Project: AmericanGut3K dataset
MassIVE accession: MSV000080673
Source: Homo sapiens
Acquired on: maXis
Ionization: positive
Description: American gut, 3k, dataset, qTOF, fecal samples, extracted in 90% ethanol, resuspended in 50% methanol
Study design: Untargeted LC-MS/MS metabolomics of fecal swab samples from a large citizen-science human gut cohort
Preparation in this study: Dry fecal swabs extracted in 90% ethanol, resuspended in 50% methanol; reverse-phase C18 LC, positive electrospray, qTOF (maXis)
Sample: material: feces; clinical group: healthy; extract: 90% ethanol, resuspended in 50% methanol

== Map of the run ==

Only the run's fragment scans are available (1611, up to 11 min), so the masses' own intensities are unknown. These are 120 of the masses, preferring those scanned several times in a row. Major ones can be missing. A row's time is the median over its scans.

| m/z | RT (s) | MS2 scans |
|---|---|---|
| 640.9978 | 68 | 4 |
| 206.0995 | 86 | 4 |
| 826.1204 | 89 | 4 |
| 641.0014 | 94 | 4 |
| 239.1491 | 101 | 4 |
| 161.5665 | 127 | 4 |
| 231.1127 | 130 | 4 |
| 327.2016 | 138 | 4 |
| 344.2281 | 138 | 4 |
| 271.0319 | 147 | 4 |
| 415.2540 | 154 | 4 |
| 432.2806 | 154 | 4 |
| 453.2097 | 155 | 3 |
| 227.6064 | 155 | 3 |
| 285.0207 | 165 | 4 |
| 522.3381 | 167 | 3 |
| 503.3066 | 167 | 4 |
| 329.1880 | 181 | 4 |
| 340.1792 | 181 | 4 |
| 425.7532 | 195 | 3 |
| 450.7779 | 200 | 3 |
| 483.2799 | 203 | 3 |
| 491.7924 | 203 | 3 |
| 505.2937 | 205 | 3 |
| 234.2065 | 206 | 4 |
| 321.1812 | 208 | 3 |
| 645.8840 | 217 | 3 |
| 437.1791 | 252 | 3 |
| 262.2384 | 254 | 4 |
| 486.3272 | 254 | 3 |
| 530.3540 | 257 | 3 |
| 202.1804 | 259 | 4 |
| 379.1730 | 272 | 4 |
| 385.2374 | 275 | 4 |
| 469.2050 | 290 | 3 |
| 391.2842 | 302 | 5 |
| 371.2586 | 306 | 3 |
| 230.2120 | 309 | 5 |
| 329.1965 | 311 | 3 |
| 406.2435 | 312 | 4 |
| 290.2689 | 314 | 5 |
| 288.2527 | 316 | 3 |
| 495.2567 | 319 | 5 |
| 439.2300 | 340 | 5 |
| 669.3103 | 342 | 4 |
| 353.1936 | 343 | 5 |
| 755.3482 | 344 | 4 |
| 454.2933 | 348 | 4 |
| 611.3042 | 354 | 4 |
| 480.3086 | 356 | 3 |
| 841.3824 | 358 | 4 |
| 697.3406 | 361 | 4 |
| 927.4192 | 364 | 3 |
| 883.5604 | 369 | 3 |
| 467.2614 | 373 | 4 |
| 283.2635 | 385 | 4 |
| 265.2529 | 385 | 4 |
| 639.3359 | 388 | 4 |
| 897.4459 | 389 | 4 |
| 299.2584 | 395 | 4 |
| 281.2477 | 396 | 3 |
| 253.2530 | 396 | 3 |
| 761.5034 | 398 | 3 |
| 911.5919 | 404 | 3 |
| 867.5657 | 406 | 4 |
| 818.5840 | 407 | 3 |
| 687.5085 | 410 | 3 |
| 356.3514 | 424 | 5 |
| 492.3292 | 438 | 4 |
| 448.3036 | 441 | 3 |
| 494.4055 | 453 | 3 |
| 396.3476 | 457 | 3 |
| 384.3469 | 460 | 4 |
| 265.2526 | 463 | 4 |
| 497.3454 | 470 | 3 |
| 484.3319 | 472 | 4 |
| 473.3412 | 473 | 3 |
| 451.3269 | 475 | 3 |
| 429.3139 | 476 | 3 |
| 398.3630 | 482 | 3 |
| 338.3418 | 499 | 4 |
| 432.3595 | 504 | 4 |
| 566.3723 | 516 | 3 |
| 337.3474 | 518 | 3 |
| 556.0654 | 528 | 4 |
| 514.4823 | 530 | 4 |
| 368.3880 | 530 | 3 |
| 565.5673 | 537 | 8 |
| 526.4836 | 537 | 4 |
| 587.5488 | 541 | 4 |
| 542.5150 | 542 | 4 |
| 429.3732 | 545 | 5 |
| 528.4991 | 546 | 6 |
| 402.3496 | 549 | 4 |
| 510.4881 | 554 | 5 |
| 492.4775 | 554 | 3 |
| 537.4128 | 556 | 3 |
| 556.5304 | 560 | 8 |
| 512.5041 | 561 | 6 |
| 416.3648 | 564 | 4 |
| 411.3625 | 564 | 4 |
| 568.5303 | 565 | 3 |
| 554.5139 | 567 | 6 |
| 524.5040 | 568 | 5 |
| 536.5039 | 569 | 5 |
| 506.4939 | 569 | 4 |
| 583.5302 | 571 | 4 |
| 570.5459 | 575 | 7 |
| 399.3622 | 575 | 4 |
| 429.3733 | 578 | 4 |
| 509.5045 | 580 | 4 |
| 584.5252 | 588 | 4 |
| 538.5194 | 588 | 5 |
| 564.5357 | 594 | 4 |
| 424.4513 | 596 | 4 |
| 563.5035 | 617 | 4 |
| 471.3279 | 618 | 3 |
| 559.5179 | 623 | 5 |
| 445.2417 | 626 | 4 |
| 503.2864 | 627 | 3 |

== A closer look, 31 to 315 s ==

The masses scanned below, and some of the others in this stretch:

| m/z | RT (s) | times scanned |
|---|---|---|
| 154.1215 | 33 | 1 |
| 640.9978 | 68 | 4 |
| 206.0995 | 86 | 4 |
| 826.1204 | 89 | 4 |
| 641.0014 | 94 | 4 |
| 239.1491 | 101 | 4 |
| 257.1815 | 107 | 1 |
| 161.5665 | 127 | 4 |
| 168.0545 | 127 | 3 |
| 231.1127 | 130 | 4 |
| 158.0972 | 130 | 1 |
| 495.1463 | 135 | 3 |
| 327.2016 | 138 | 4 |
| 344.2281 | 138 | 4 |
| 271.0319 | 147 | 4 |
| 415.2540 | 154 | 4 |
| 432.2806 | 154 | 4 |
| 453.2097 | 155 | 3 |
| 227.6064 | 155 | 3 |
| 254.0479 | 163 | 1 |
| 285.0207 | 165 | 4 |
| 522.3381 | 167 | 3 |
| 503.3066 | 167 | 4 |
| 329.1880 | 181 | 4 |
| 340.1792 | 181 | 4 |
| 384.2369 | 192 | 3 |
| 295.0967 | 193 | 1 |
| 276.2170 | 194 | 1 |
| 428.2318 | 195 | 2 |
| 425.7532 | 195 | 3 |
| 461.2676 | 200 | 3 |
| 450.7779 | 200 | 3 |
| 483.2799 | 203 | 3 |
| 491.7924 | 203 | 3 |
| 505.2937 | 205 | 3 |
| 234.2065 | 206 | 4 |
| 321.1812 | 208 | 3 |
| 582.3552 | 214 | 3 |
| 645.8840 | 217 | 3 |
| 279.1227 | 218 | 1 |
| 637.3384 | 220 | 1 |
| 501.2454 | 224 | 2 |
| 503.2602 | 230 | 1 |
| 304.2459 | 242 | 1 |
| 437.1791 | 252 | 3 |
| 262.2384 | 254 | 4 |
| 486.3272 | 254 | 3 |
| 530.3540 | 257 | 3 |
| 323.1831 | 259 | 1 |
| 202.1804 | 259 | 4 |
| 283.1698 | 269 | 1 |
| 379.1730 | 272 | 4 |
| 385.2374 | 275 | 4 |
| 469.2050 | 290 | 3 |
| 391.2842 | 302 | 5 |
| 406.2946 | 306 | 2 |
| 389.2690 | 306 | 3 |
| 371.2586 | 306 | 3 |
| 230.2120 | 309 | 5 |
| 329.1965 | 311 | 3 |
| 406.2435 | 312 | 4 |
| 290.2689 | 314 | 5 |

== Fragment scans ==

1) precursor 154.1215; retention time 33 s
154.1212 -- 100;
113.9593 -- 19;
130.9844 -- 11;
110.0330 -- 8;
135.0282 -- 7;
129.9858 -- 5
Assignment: Tentative composition C9H16NO+. A better scan would help confirm this.

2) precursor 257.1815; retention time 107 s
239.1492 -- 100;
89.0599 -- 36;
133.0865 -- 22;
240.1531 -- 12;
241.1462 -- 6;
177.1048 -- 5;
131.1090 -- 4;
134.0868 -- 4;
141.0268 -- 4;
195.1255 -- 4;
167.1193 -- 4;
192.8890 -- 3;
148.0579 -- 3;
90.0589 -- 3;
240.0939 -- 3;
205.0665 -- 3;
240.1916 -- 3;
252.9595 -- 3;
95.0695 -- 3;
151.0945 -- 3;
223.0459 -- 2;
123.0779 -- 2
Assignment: No annotation.

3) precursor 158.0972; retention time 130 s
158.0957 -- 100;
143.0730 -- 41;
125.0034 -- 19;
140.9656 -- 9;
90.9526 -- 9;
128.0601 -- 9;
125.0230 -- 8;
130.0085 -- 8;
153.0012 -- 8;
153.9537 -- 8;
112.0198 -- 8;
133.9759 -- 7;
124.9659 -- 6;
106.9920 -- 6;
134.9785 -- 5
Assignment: Composition C11H12N+; not identified further. A better scan would help confirm this.

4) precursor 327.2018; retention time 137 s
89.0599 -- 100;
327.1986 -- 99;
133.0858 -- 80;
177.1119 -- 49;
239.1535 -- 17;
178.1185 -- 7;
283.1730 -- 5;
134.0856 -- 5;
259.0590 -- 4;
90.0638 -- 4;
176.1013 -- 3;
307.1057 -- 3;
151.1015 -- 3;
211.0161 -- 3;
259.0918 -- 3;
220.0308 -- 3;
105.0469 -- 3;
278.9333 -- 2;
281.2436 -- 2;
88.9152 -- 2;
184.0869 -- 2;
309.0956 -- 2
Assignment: Best structure, with high confidence: heptaethylene glycol, OCCOCCOCCOCCOCCOCCOCCO (C14H30O8, [M+H]+). Estimated probability 0.94. Class: Organooxygen compounds.
Chance of each structure for C14H30O8 [M+H]+: heptaethylene glycol, OCCOCCOCCOCCOCCOCCOCCO: 0.94; none of these: 0.06

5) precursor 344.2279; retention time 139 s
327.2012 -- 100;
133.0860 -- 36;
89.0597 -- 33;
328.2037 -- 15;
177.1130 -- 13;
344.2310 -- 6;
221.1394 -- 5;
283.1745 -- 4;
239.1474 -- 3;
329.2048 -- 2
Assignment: Elutes with scan 4, and together they fit one molecule, C14H30O8, as [M+H]+ there and [M+NH4]+ here. Best structure, with high confidence: heptaethylene glycol, OCCOCCOCCOCCOCCOCCOCCO (C14H30O8, [M+NH4]+). Estimated probability 0.97. Class: Organooxygen compounds.
Chance of each structure for C14H30O8 [M+NH4]+: heptaethylene glycol, OCCOCCOCCOCCOCCOCCOCCO: 0.97; none of these: 0.03

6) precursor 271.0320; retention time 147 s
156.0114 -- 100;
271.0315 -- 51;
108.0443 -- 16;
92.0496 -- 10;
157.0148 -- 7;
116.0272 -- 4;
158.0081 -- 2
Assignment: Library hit: sulfamethizole; C9H10N4O2S2; [M+H]+; Cc1nnc(NS(=O)(=O)c2ccc(N)cc2)s1. No standard was run, so an isomer is possible. (Benzenoids > Benzene and substituted derivatives)

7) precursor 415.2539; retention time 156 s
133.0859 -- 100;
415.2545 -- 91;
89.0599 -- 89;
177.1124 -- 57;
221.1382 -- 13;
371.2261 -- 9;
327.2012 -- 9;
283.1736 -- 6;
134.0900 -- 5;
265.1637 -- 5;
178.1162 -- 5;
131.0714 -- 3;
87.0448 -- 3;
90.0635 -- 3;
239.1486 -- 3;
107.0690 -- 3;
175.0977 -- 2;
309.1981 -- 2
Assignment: Nonaethylene glycol, C18H38O10, [M+H]+, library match (level 2). SMILES C(COCCO)OCCOCCOCCOCCOCCOCCOCCO. Compound class: Organic oxygen compounds > Organooxygen compounds.

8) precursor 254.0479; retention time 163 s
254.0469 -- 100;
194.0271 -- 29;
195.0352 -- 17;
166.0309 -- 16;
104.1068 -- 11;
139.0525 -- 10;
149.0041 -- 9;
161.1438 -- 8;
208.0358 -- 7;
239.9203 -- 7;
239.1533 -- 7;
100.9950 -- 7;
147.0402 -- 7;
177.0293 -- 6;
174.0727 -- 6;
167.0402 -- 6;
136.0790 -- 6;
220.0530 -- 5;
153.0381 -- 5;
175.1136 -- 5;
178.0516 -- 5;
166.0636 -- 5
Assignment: Mass differences fit C2H4O2 to 194.0271. Ion C11H12NO4S+, likely [M+H]+ of C11H11NO4S; structure open.

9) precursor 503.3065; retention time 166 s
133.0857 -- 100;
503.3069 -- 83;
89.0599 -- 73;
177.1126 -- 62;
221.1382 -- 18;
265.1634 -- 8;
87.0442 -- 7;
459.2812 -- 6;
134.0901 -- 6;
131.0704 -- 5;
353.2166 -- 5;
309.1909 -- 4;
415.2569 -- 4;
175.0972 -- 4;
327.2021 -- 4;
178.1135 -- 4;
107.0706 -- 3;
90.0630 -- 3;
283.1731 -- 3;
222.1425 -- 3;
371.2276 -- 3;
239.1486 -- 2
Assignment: Neutral formula C22H46O12 ([M+H]+); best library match undecaethylene glycol, SMILES OCCOCCOCCOCCOCCOCCOCCOCCOCCOCCOCCO. (Organic oxygen compounds > Organooxygen compounds)

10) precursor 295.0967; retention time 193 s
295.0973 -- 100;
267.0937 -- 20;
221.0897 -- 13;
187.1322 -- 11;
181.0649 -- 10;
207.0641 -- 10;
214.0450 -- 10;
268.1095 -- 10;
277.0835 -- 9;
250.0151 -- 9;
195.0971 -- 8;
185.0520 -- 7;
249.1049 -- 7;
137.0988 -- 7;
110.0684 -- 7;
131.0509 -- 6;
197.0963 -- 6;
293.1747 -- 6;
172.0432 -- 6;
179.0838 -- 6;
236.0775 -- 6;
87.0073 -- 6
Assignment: Tentative composition C18H15O4+.

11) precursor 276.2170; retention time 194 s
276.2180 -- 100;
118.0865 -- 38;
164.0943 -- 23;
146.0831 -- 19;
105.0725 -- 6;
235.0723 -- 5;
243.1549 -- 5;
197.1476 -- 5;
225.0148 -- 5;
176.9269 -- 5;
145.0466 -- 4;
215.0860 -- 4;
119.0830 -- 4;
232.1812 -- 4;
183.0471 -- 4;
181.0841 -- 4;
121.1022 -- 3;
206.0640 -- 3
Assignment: Composition C14H30NO4+; not identified further. A better scan would help confirm this.

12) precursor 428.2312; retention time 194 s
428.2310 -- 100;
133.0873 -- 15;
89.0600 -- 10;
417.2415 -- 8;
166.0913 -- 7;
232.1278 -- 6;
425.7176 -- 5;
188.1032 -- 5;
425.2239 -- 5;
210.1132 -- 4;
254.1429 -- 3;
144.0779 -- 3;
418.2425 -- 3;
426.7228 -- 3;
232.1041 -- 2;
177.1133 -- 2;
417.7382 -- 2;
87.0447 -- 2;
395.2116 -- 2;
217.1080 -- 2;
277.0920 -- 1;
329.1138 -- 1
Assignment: Fragments with one fitting formula: 89.0600 C4H9O2+, 87.0447 C4H7O2+.

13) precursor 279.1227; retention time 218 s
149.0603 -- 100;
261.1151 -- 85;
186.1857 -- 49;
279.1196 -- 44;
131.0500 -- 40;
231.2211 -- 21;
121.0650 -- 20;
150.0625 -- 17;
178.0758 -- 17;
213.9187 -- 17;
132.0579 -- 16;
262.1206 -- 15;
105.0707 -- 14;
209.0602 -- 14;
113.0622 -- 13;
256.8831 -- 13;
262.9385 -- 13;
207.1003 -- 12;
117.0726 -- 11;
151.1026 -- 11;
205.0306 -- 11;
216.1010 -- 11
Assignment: Composition C15H19O5+; not identified further.

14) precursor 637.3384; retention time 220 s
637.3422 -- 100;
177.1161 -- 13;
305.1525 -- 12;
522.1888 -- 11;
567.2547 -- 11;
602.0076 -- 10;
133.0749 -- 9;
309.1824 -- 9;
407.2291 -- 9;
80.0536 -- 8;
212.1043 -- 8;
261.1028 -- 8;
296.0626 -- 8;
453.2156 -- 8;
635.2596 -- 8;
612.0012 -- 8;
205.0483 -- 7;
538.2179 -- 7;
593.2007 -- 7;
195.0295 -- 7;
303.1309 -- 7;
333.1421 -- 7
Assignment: Tentative composition C28H54NaO14+. This ion alone may not settle the call.

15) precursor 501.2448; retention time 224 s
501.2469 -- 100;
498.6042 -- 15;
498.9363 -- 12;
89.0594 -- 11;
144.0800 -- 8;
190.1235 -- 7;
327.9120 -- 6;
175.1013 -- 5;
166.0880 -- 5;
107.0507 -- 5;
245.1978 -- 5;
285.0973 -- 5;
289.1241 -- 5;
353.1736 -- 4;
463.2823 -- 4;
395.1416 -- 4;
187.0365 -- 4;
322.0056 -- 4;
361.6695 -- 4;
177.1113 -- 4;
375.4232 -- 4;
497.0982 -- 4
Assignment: Tentative composition C26H38NaO8+. This ion alone may not settle the call.

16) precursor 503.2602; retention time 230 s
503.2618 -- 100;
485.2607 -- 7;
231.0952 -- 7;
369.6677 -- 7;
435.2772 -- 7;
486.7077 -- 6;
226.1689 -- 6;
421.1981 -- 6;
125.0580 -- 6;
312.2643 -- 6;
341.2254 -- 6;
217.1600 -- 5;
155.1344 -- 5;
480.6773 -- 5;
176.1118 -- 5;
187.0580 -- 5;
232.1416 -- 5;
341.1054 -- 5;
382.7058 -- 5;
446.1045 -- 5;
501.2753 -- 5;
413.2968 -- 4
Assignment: Tentative composition C26H40NaO8+. A better scan would help confirm this.

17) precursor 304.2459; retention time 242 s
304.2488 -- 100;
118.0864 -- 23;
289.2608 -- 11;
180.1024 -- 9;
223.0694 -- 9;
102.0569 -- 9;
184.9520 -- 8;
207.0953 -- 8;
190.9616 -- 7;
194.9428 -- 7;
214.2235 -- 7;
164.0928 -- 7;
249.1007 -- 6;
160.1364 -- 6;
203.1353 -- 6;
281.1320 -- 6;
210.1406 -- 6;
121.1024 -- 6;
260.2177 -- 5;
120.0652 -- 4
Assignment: Tentative composition C16H34NO4+. A better scan would help confirm this.

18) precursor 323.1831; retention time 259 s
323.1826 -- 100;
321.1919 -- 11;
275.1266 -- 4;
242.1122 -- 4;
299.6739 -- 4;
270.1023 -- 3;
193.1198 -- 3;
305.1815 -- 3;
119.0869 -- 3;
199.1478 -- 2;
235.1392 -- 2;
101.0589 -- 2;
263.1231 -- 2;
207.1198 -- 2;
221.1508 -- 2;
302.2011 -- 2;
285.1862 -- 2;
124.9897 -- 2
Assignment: Tentative composition C16H28NaO5+. This ion alone may not settle the call.

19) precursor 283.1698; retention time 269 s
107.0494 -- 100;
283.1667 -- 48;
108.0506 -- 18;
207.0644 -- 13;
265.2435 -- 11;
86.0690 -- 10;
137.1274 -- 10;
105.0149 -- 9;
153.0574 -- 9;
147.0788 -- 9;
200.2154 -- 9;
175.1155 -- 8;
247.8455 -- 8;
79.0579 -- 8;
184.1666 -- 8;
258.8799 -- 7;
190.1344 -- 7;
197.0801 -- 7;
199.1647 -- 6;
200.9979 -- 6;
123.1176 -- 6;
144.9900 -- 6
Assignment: Tentative composition C19H23O2+. Estimated probability 0.61.

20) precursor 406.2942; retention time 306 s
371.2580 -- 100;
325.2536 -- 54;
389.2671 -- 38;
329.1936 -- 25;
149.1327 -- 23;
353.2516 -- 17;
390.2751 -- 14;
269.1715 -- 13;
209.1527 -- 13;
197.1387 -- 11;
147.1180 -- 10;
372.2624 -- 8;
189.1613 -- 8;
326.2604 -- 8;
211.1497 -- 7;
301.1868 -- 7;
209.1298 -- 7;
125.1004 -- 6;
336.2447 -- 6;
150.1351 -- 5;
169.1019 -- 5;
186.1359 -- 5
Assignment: Ion C24H40NO4+, likely [M+NH4]+ of C24H36O4; structure open. Estimated probability 0.94. Class: Steroids and steroid derivatives.
Chance of each structure for C24H36O4 [M+NH4]+: 3,12-Diketocholanic acid, CC(CCC(=O)O)C1CCC2C3CCC4CC(=O)CCC4(C)C3CC(=O)C12C: 0.40; 3,7-Diketocholanic acid, CC(CCC(=O)O)C1CCC2C3C(=O)CC4CC(=O)CCC4(C)C3CCC12C: 0.03; none of these: 0.57

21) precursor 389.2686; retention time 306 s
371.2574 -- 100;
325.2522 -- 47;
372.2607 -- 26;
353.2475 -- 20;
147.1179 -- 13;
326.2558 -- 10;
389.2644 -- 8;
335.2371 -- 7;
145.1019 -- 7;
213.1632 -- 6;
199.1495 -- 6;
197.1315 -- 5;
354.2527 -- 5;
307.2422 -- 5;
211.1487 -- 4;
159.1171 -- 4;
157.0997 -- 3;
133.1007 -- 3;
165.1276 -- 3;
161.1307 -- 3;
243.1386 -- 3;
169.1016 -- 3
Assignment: Elutes with scan 20, and together they fit one molecule, C24H36O4, as [M+NH4]+ there and [M+H]+ here. That would make the ion C24H37O4+.

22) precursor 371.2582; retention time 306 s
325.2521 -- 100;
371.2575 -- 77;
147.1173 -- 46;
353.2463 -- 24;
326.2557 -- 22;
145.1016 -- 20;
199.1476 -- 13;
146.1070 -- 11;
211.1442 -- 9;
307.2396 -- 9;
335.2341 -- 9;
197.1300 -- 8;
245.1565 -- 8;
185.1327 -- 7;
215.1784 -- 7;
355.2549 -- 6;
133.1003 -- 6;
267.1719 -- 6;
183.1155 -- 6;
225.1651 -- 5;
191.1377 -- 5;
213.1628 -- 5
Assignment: Elutes with scan 20, and together they fit one molecule, C24H36O4, as [M+NH4]+ there and [M+H-H2O]+ here. The ion is then C24H35O3+.

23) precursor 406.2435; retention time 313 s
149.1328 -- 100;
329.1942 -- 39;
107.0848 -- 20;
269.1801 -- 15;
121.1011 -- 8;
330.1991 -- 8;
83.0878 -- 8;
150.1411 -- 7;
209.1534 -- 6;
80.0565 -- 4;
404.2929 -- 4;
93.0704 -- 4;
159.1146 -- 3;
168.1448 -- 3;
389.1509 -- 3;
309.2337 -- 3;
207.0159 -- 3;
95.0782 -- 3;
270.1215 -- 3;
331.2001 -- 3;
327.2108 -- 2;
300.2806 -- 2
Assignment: Ion C19H36NO8+, likely [M+NH4]+ of C19H32O8; structure open. Estimated probability 0.95. Class: Carboxylic acids and derivatives.

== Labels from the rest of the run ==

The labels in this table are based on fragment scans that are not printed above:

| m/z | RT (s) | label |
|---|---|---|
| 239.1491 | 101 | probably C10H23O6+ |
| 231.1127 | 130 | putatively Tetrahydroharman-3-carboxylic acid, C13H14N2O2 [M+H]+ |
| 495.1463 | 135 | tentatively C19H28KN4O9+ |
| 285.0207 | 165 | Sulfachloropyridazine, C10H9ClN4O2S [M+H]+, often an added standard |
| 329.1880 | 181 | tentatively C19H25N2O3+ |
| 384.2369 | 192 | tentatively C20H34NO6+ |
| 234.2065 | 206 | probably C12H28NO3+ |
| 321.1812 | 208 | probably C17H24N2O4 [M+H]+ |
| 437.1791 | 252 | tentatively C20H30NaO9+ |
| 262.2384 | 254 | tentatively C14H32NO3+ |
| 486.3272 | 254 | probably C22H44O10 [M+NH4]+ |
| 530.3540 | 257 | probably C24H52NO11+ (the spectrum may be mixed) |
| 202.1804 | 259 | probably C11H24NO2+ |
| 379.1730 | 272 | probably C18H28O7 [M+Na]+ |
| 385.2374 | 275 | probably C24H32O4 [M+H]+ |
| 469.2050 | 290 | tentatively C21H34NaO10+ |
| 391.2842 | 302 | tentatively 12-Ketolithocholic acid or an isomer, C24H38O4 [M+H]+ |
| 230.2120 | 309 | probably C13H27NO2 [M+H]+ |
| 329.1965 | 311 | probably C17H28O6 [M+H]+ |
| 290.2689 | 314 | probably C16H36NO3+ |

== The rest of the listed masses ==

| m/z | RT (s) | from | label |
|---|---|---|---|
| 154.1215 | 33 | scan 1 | tentatively C9H16NO+ |
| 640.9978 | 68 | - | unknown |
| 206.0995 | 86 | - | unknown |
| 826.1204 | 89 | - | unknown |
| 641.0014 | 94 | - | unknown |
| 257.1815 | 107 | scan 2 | unknown |
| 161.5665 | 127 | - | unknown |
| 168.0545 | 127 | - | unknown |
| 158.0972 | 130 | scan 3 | probably C11H12N+ |
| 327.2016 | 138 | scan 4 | heptaethylene glycol, C14H30O8 [M+H]+, usually a lab contaminant |
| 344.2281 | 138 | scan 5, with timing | probably [M+NH4]+ of the molecule that gives 327.2016 (heptaethylene glycol), usually a lab contaminant |
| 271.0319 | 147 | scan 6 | putatively sulfamethizole, C9H10N4O2S2 [M+H]+, often an added standard |
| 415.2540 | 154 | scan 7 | putatively Nonaethylene glycol, C18H38O10 [M+H]+, usually a lab contaminant |
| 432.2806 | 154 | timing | probably [M+NH4]+ of the molecule that gives 415.2540 (putatively Nonaethylene glycol), usually a lab contaminant |
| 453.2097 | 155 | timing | probably [M+K]+ of the molecule that gives 415.2540 (putatively Nonaethylene glycol), usually a lab contaminant |
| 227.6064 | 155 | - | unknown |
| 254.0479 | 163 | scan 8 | probably C11H11NO4S [M+H]+ |
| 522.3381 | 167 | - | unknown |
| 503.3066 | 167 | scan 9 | putatively undecaethylene glycol, C22H46O12 [M+H]+, usually a lab contaminant |
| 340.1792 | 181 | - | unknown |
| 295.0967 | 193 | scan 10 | tentatively C18H15O4+ |
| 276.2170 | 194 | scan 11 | probably C14H30NO4+ |
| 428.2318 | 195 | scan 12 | unknown |
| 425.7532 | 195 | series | likely an ethoxylated polymer, in a series 44.026 Da apart in neutral mass |
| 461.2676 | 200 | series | likely an ethoxylated polymer, in a series 44.026 Da apart in neutral mass |
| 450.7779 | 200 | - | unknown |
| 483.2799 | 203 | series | likely an ethoxylated polymer, in a series 44.026 Da apart in neutral mass |
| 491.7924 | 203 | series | likely an ethoxylated polymer, in a series 44.026 Da apart in neutral mass |
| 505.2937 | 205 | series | likely an ethoxylated polymer, in a series 44.026 Da apart in neutral mass |
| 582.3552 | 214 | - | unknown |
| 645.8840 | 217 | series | likely an ethoxylated polymer, in a series 44.026 Da apart in neutral mass |
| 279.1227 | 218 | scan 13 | probably C15H19O5+ |
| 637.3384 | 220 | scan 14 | tentatively C28H54NaO14+ |
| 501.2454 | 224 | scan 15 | tentatively C26H38NaO8+ |
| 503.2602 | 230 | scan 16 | tentatively C26H40NaO8+ |
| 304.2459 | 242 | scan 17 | tentatively C16H34NO4+ |
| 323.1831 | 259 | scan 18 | tentatively C16H28NaO5+ |
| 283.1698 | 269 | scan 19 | tentatively C19H23O2+ |
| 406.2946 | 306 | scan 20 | probably C24H36O4 [M+NH4]+ |
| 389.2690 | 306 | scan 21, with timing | probably [M+H]+ of the molecule that gives 406.2946 (C24H36O4) |
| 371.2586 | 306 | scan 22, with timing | probably [M+H-H2O]+ of the molecule that gives 406.2946 (C24H36O4) |
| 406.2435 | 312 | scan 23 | probably C19H32O8 [M+NH4]+ |

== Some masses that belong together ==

- At 138 s, 2 masses probably come from one molecule, heptaethylene glycol (C14H30O8), usually a lab contaminant: 327.2016 [M+H]+ and 344.2281 [M+NH4]+.
- At 154 s, 3 masses probably come from one molecule, putatively Nonaethylene glycol (C18H38O10), usually a lab contaminant: 415.2540 [M+H]+, 432.2806 [M+NH4]+ and 453.2097 [M+K]+.
- At 306 s, 3 masses probably come from one molecule, C24H36O4: 406.2946 [M+NH4]+, 389.2690 [M+H]+ and 371.2586 [M+H-H2O]+.